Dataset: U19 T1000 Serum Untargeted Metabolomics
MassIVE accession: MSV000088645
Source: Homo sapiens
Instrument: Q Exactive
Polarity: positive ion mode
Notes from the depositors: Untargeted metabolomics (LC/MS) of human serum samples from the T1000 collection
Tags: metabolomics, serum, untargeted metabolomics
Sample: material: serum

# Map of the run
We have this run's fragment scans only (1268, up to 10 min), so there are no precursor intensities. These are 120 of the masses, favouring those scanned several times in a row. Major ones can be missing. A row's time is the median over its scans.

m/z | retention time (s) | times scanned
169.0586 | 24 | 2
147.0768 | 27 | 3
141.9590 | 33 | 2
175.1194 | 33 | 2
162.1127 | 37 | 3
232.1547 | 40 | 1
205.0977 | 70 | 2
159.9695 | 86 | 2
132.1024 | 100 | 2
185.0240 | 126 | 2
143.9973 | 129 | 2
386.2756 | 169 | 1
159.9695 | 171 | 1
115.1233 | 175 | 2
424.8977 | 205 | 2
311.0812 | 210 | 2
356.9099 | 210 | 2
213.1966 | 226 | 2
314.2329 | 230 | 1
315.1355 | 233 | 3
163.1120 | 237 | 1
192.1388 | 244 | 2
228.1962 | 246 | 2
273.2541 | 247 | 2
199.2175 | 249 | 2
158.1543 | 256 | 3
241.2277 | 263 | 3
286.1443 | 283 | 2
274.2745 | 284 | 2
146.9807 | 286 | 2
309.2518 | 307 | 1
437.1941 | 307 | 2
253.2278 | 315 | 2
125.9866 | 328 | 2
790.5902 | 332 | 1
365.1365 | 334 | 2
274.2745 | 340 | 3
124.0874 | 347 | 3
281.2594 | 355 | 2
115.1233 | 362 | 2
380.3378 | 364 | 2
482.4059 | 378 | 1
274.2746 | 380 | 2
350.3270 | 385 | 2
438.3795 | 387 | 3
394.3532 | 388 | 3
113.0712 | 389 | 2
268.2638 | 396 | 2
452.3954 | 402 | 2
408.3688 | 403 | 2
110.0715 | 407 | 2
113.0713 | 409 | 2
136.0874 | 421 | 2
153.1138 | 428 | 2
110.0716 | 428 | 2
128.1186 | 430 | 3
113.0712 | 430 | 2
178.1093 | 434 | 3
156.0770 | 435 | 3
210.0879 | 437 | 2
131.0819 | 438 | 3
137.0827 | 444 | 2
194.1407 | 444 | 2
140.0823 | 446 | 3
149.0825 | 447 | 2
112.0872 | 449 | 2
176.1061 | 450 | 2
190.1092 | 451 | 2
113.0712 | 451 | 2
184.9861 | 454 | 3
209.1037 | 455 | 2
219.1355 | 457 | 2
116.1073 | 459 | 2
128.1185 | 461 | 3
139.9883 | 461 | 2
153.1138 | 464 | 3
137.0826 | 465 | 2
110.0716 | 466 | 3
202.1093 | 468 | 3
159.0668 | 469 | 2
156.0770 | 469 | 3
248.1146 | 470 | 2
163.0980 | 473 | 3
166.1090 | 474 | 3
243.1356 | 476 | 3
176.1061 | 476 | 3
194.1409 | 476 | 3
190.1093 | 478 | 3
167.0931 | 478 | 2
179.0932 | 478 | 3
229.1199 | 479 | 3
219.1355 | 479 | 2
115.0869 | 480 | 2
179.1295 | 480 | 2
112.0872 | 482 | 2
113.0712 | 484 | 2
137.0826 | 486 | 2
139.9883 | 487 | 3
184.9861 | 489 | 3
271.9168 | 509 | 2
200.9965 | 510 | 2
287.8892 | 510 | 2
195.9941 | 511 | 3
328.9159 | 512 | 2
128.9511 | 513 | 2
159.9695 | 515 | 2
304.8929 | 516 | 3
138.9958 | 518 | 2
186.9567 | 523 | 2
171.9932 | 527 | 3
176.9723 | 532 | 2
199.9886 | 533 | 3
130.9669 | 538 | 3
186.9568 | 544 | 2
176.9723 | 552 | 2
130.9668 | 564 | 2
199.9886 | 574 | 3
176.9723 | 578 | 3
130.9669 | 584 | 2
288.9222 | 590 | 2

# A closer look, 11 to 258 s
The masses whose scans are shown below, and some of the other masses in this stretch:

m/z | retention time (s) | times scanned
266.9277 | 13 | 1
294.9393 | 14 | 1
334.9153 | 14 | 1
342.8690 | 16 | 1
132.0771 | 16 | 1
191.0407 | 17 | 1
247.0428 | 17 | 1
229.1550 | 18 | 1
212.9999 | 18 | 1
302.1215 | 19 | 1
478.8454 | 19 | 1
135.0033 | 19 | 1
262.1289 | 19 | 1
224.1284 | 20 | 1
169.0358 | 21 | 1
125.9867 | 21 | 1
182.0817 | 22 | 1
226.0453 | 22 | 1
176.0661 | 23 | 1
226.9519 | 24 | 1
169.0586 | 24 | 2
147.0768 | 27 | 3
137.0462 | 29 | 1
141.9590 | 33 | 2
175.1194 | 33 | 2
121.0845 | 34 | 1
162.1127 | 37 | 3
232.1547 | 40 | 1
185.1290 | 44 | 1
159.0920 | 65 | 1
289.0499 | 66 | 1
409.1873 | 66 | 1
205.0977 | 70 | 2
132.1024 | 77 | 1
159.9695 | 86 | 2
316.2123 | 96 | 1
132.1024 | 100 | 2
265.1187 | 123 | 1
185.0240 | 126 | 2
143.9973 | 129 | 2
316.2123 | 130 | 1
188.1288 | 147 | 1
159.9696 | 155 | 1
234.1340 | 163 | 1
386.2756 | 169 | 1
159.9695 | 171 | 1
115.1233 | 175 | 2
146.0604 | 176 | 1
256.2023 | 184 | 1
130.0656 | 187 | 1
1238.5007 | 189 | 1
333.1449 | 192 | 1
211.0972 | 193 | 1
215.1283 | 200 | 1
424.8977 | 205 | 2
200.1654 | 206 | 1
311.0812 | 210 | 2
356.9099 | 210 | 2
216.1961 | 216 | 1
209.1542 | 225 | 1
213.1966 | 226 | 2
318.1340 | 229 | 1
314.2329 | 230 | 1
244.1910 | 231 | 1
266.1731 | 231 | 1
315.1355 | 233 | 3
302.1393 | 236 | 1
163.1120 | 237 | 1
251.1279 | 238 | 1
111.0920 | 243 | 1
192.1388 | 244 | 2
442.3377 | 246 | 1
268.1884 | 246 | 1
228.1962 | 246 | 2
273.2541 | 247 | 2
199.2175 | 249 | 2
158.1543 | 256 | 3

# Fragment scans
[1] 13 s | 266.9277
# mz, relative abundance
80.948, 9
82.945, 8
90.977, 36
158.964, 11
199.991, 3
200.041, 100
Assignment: Reads as inorganic or metal-containing ion. A better scan would help confirm this.

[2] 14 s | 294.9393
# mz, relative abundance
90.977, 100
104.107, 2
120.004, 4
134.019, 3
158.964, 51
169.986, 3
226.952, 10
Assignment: Reads as salt cluster ion.

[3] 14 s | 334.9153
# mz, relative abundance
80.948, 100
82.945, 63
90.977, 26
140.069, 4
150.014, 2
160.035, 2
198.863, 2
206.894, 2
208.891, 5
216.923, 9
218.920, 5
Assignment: Reads as inorganic or metal-containing ion.

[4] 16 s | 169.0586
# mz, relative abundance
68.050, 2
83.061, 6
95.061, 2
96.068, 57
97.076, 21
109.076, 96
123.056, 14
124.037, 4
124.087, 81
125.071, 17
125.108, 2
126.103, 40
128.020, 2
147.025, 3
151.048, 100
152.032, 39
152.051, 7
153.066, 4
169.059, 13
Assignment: Glutamine, NC(=O)CCC(N)C(=O)O; C5H10N2O3, [M+Na]+. No standard was run.

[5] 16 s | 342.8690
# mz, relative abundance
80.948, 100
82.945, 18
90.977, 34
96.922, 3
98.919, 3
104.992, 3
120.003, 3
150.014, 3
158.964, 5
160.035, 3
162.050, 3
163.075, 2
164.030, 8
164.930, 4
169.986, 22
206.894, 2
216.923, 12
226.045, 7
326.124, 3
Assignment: Reads as inorganic or metal-containing ion.

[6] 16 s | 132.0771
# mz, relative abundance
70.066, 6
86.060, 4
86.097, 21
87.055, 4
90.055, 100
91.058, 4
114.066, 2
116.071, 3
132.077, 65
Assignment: [M+H]+ of C4H9N3O2, probably Creatine, CN(CC(=O)O)C(=N)N. Class: Carboxylic acids and derivatives.
Peak formulas, by exact mass: 87.055 C3H7N2O+ loss of CH3NO | 90.055 C3H8NO2+ loss of CH2N2 | 132.077 C4H10N3O2+ (precursor)
Ranked candidates for C4H9N3O2 [M+H]+: Creatine, CN(CC(=O)O)C(=N)N: 0.89 | not listed: 0.11

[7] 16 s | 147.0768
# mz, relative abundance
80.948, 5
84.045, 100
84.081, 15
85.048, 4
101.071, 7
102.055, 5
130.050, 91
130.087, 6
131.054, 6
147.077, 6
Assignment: Elutes with scan 4, and the two masses fit one molecule, C5H10N2O3, as [M+Na]+ there and [M+H]+ here. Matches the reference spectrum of Glutamine. Formula C5H10N2O3, ion [M+H]+, structure NC(CCC(=N)O)C(=O)O. Class: Organic acids and derivatives / Carboxylic acids and derivatives.
Peak formulas, by exact mass: 84.045 C4H6NO+ loss of CH5NO2 | 101.071 C4H9N2O+ loss of CH2O2 | 102.055 C4H8NO2+ loss of CH3NO | 130.050 C5H8NO3+ loss of NH3 | 147.077 C5H11N2O3+ (precursor)

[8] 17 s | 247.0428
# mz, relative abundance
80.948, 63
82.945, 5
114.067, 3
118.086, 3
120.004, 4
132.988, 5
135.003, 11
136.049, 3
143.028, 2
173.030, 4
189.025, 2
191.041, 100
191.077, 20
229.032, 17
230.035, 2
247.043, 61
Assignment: Best ion formula, uncertain: C7H12NaO8+. The call may need more than this one scan. Much of the strong signal is not assigned to this ion.

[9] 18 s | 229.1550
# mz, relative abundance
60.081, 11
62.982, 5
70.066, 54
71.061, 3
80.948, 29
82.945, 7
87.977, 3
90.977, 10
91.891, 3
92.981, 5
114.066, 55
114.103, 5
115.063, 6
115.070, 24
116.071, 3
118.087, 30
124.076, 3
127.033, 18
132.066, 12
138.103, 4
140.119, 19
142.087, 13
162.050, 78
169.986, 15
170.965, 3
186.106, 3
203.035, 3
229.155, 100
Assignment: Best ion formula, uncertain: C11H21N2O3+. A better scan would help confirm this.

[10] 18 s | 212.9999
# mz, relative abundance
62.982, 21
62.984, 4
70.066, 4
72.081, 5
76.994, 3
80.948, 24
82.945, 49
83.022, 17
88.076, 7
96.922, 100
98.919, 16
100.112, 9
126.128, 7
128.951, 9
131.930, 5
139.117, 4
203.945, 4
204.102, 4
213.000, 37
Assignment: Reads as inorganic or metal-containing ion.

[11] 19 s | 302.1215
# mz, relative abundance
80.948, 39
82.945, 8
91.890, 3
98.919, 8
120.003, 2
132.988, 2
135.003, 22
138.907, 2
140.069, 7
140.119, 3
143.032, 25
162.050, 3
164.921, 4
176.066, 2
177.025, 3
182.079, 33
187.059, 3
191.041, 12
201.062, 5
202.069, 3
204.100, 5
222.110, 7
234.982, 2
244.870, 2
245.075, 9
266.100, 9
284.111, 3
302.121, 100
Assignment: Ion formula C11H21NNaO7+; adduct and structure open.
Peak formulas, by exact mass: 140.069 C5H11NNaO2+ loss of C6H10O5 | 143.032 C4H8NaO4+ loss of C7H13NO3 | 182.079 C7H13NNaO3+ loss of C4H8O4 | 187.059 C6H12NaO5+ loss of C5H9NO2 | 202.069 C6H13NNaO5+ loss of C5H8O2 | 222.110 C10H17NNaO3+ loss of CH4O4 | 284.111 C11H19NNaO6+ loss of H2O | 302.121 C11H21NNaO7+ (precursor)

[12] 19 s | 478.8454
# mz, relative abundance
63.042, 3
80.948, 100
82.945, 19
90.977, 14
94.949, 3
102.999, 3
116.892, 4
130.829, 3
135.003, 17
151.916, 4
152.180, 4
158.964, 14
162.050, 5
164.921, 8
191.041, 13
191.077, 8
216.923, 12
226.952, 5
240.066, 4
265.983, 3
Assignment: Reads as inorganic or metal-containing ion.

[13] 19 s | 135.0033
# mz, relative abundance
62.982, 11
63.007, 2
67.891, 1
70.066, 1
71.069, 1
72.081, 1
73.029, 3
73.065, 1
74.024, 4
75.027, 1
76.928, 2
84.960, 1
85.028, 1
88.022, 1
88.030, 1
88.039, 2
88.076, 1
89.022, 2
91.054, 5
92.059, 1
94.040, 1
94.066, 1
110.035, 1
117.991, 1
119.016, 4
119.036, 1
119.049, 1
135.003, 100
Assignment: No formula scored well. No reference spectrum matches.

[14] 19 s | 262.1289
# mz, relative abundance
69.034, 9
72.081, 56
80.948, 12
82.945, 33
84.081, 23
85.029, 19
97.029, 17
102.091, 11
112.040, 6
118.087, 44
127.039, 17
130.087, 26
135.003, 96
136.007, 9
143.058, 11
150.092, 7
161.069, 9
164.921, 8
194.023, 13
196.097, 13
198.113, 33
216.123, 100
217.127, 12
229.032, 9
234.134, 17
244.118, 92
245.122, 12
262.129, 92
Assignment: Best ion formula, uncertain: C11H20NO6+. Class: Carboxylic acids and derivatives.
Peak formulas, by exact mass: 69.034 C4H5O+ loss of C7H15NO5 | 72.081 C4H10N+ loss of C7H10O6 | 84.081 C5H10N+ loss of C6H10O6 | 85.029 C4H5O2+ loss of C7H15NO4 | 97.029 C5H5O2+ loss of C6H15NO4 | 102.091 C5H12NO+ loss of C6H8O5 | 112.040 C5H6NO2+ loss of C6H14O4 | 118.087 C5H12NO2+ loss of C6H8O4 | 127.039 C6H7O3+ loss of C5H13NO3 | 130.087 C6H12NO2+ loss of C5H8O4 | 150.092 C9H12NO+ | 196.097 C10H14NO3+ | 198.113 C10H16NO3+ loss of CH2O2 + H2O | 216.123 C10H18NO4+ loss of CH2O2 | 234.134 C10H20NO5+ loss of CO | 244.118 C11H18NO5+ loss of H2O | 262.129 C11H20NO6+ (precursor)

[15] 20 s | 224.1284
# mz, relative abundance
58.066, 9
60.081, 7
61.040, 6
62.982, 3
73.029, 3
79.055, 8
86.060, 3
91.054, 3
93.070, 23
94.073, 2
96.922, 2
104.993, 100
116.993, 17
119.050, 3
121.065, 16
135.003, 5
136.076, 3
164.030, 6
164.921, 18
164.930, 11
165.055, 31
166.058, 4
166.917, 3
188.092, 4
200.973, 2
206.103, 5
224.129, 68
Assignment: Best ion formula, uncertain: C12H18NO3+. Much of the strong signal is not assigned to this ion.

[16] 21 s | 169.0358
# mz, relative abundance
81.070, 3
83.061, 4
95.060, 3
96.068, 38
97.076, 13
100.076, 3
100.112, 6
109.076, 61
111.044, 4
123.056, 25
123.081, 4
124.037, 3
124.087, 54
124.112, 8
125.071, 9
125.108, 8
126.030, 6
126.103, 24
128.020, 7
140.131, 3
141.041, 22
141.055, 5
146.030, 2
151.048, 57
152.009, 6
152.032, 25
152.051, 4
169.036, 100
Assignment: Ion formula C5H5N4O3+; adduct and structure open. Much of the strong signal is not assigned to this ion.

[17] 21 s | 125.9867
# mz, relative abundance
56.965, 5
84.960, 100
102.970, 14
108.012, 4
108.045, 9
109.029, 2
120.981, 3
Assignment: Probably not a sample metabolite as such: calcium adduct ion, CaC3H4NO2+.

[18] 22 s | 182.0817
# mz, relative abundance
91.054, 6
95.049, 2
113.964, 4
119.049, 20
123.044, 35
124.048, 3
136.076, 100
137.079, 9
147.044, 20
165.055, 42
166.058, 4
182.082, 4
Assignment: C9H11NO3, seen as [M+H]+. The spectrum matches Tyrosine, c1(O)ccc(CC(N)C(=O)O)cc1 (MSI level 2). (Carboxylic acids and derivatives).
Peak formulas, by exact mass: 91.054 C7H7+ loss of C2H5NO3 | 95.049 C6H7O+ loss of C3H5NO2 | 119.049 C8H7O+ loss of CH5NO2 | 123.044 C7H7O2+ loss of C2H5NO | 136.076 C8H10NO+ loss of CH2O2 | 147.044 C9H7O2+ loss of H2O + NH3 | 165.055 C9H9O3+ loss of NH3 | 182.082 C9H12NO3+ (precursor)

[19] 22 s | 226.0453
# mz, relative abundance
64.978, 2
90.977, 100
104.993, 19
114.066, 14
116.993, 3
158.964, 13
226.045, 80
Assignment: Elutes with scan 18, and together they fit one molecule, C9H11NO3, as [M+H]+ there and [M+2Na-H]+ here. Without that clue: Reads as inorganic or metal-containing ion.

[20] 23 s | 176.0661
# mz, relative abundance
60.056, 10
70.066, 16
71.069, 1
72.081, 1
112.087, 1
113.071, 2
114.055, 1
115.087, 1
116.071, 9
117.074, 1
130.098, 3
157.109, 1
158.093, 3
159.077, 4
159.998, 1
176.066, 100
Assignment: Best ion formula, uncertain: C5H10N3O4+. May be an in-source fragment.
Peak formulas, by exact mass: 70.066 C4H8N+ loss of CH2N2O4 | 72.081 C4H10N+ loss of CN2O4 | 176.066 C5H10N3O4+ (precursor)

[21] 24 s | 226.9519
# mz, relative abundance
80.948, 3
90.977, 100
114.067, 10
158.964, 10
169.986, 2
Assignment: Reads as salt cluster ion.

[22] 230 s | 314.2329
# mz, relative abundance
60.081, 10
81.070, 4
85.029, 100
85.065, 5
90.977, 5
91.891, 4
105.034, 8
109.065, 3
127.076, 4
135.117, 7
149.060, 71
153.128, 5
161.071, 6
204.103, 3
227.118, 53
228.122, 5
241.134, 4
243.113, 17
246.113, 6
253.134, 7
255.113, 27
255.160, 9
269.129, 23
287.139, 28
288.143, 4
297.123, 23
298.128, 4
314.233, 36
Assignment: acylcarnitine; CAR 10:1; C17H31NO4; [M+H]+.
Peak formulas, by exact mass: 60.081 C3H10N+ | 81.070 C6H9+ | 85.029 C4H5O2+ | 85.065 C5H9O+ | 105.034 C7H5O+ | 135.117 C10H15+ loss of C7H17NO4 | 149.060 C9H9O2+ | 153.128 C10H17O+ loss of C7H15NO3 | 255.160 C14H23O4+ loss of C3H9N | 314.233 C17H32NO4+ (precursor)

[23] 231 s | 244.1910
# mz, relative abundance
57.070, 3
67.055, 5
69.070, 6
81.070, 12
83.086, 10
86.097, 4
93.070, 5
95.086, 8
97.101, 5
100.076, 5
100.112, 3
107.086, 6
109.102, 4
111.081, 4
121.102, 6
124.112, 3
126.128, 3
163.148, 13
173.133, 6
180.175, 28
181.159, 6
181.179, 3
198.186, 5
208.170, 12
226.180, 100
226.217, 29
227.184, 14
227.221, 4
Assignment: C13H26NO3+; most likely C13H25NO3 as [M+H]+. No structure assigned. Class: Fatty Acyls.
Peak formulas, by exact mass: 67.055 C5H7+ loss of C8H19NO3 | 69.070 C5H9+ loss of C8H17NO3 | 81.070 C6H9+ loss of C7H17NO3 | 83.086 C6H11+ loss of C7H15NO3 | 93.070 C7H9+ | 95.086 C7H11+ loss of C6H15NO3 | 97.101 C7H13+ loss of C6H13NO3 | 100.076 C5H10NO+ loss of C8H16O2 | 107.086 C8H11+ | 111.081 C7H11O+ loss of C6H15NO2 | 121.102 C9H13+ | 163.148 C12H19+ | 173.133 C13H17+ | 180.175 C12H22N+ loss of CH2O2 + H2O | 181.159 C12H21O+ loss of CH5NO2 | 198.186 C12H24NO+ loss of CH2O2 | 208.170 C13H22NO+ loss of 2 H2O | 226.180 C13H24NO2+ loss of H2O
Ranked candidates for C13H25NO3 [M+H]+: 13-amino-13-oxotridecanoic acid, NC(=O)CCCCCCCCCCCC(=O)O (in silico): 0.21 | not listed: 0.79

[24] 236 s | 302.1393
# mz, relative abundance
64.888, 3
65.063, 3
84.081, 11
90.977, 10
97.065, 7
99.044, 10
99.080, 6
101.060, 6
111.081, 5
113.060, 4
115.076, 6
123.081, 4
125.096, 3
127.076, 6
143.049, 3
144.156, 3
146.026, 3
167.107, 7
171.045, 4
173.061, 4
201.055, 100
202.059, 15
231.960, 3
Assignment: C17H20NO4+; most likely C17H19NO4 as [M+H]+. No structure assigned. Class: Benzodioxoles.
Peak formulas, by exact mass: 84.081 C5H10N+ | 97.065 C6H9O+ | 99.044 C5H7O2+ | 99.080 C6H11O+ | 101.060 C5H9O2+ | 111.081 C7H11O+ loss of C10H9NO3 | 113.060 C6H9O2+ loss of C11H11NO2 | 115.076 C6H11O2+ loss of C11H9NO2 | 127.076 C7H11O2+ loss of C10H9NO2 | 167.107 C10H15O2+ loss of C7H5NO2 | 171.045 C11H7O2+ loss of C6H13NO2 | 173.061 C11H9O2+ loss of C6H11NO2 | 201.055 C12H9O3+ loss of C5H11NO

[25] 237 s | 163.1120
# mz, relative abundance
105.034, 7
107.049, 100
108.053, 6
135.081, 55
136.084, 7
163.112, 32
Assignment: Ion formula C11H15O+; adduct and structure open.
Peak formulas, by exact mass: 105.034 C7H5O+ loss of C4H10 | 107.049 C7H7O+ loss of C4H8 | 135.081 C9H11O+ loss of C2H4 | 163.112 C11H15O+ (precursor)
Ranked candidates for C11H16O2 [M+H-H2O]+: 1-(4-ethoxyphenyl)propan-1-ol, CCOc1ccc(C(O)CC)cc1: 0.18 | not listed: 0.82

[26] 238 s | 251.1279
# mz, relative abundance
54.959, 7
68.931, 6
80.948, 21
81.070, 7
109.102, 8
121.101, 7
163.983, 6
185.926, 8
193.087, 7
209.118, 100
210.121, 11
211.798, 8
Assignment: Ion formula C14H19O4+; adduct and structure open.
Peak formulas, by exact mass: 81.070 C6H9+ loss of C8H10O4 | 109.102 C8H13+ loss of C6H6O4 | 121.101 C9H13+ loss of C5H6O4 | 193.087 C11H13O3+ loss of C3H6O | 209.118 C12H17O3+ loss of C2H2O
Ranked candidates: CCCCCc1oc(CCC(=O)O)c(C(=O)O)c1C as [M+H-H2O]+: 0.12 | (7-methoxy-2,2-dimethyl-3,4-dihydrochromen-6-yl) acetate, COc1cc2c(cc1OC(C)=O)CCC(C)(C)O2 as [M+H]+: 0.10 | not listed: 0.78

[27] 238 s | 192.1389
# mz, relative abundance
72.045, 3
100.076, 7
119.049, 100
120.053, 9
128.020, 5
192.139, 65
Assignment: Ion formula C12H18NO+; adduct and structure open. Class: Benzene and substituted derivatives.
Peak formulas, by exact mass: 100.076 C5H10NO+ loss of C7H8 | 119.049 C8H7O+ loss of C4H11N | 192.139 C12H18NO+ (precursor)

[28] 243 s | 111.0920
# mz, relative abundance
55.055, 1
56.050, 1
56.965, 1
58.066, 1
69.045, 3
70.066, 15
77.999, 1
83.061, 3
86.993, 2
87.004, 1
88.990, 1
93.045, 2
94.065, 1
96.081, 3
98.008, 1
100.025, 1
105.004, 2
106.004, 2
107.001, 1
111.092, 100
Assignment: Ion formula C6H11N2+; adduct and structure open.
Peak formulas, by exact mass: 55.055 C4H7+ loss of C2H4N2 | 56.050 C3H6N+ loss of C3H5N | 58.066 C3H8N+ loss of C3H3N | 69.045 C3H5N2+ loss of C3H6 | 70.066 C4H8N+ loss of C2H3N | 83.061 C4H7N2+ loss of C2H4 | 94.065 C6H8N+ loss of NH3 | 111.092 C6H11N2+ (precursor)

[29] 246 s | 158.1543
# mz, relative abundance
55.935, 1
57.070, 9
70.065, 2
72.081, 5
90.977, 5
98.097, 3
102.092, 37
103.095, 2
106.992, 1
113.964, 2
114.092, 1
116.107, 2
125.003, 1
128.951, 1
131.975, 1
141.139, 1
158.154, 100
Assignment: Ion formula C9H20NO+; adduct and structure open.
Peak formulas, by exact mass: 57.070 C4H9+ loss of C5H11NO | 70.065 C4H8N+ loss of C5H12O | 72.081 C4H10N+ loss of C5H10O | 98.097 C6H12N+ loss of C3H8O | 102.092 C5H12NO+ loss of C4H8 | 116.107 C6H14NO+ loss of C3H6 | 158.154 C9H20NO+ (precursor)

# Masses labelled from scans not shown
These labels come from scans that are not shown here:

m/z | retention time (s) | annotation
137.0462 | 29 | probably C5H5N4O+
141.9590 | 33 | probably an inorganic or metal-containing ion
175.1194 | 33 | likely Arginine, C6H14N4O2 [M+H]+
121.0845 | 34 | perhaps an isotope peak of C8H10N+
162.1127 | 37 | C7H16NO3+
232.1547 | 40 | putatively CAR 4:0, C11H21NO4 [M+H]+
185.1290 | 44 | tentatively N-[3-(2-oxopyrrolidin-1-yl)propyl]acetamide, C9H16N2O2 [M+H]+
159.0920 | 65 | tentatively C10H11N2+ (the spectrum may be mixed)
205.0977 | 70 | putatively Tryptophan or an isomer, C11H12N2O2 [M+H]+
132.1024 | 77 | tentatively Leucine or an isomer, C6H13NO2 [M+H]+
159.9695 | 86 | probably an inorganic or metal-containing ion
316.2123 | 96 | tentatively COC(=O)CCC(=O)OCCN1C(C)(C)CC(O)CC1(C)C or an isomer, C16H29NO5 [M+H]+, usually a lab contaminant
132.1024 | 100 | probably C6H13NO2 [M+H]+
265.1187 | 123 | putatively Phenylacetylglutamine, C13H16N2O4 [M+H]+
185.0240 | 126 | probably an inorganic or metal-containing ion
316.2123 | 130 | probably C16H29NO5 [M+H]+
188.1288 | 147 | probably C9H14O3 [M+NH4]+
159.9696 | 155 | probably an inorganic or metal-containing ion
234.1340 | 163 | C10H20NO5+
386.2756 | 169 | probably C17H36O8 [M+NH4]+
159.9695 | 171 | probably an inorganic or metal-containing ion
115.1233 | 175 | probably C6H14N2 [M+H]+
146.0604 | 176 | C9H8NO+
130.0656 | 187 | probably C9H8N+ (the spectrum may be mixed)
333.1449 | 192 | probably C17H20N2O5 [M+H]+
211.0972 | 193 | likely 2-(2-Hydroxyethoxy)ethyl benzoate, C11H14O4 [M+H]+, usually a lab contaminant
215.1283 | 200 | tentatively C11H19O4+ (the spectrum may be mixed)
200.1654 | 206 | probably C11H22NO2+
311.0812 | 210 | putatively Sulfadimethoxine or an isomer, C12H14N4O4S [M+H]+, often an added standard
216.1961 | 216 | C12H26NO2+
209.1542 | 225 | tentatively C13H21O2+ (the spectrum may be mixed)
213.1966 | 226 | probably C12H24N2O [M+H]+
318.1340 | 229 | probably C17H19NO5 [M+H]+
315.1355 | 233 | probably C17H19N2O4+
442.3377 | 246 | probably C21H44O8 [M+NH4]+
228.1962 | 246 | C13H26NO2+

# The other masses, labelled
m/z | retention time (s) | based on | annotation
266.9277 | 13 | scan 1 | probably an inorganic or metal-containing ion
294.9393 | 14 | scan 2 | probably a salt cluster ion
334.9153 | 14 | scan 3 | probably an inorganic or metal-containing ion
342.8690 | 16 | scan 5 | probably an inorganic or metal-containing ion
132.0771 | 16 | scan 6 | likely Creatine, C4H9N3O2 [M+H]+
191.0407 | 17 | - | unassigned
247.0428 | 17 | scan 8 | tentatively C7H12NaO8+ (the spectrum may be mixed)
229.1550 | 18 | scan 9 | tentatively C11H21N2O3+
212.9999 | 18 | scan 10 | probably an inorganic or metal-containing ion
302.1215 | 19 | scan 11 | C11H21NNaO7+
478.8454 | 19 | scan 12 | probably an inorganic or metal-containing ion
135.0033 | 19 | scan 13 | unassigned
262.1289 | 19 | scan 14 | tentatively C11H20NO6+
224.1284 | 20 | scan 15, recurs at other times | tentatively C12H18NO3+ (the spectrum may be mixed) (perhaps background, or a peak's tail)
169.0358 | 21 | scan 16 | probably C5H5N4O3+ (the spectrum may be mixed)
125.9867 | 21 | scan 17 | probably a calcium adduct ion
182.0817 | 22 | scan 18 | putatively Tyrosine, C9H11NO3 [M+H]+
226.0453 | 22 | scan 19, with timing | probably [M+2Na-H]+ of the molecule that gives 182.0817 (putatively Tyrosine)
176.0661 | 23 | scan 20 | tentatively C5H10N3O4+
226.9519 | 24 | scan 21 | probably a salt cluster ion
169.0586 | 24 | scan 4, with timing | probably [M+Na]+ of the molecule that gives 147.0768 (putatively Glutamine)
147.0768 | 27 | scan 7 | putatively Glutamine, C5H10N2O3 [M+H]+
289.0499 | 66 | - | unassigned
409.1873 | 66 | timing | probably [2M+H]+ of the molecule that gives 205.0977 (putatively Tryptophan or an isomer)
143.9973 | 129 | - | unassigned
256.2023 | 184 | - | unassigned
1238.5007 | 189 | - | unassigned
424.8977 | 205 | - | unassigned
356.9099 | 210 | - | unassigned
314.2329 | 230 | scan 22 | CAR 10:1, C17H31NO4 [M+H]+
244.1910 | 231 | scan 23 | probably C13H25NO3 [M+H]+
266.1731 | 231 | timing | probably [M+Na]+ of the molecule that gives 244.1910 (C13H25NO3)
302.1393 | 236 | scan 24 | probably C17H19NO4 [M+H]+
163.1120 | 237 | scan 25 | C11H15O+
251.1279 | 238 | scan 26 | C14H19O4+
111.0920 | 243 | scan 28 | C6H11N2+
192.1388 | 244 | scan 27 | C12H18NO+
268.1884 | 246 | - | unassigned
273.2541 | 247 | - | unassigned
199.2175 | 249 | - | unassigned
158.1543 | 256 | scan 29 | C9H20NO+

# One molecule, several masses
- At 22 s, 2 masses probably come from one molecule, putatively Tyrosine (C9H11NO3): 182.0817 [M+H]+ and 226.0453 [M+2Na-H]+.
- At 27 s, 2 masses probably come from one molecule, putatively Glutamine (C5H10N2O3): 147.0768 [M+H]+ and 169.0586 [M+Na]+.
- At 70 s, 2 masses probably come from one molecule, putatively Tryptophan or an isomer (C11H12N2O2): 205.0977 [M+H]+ and 409.1873 [2M+H]+.
- At 231 s, 2 masses probably come from one molecule, C13H25NO3: 244.1910 [M+H]+ and 266.1731 [M+Na]+.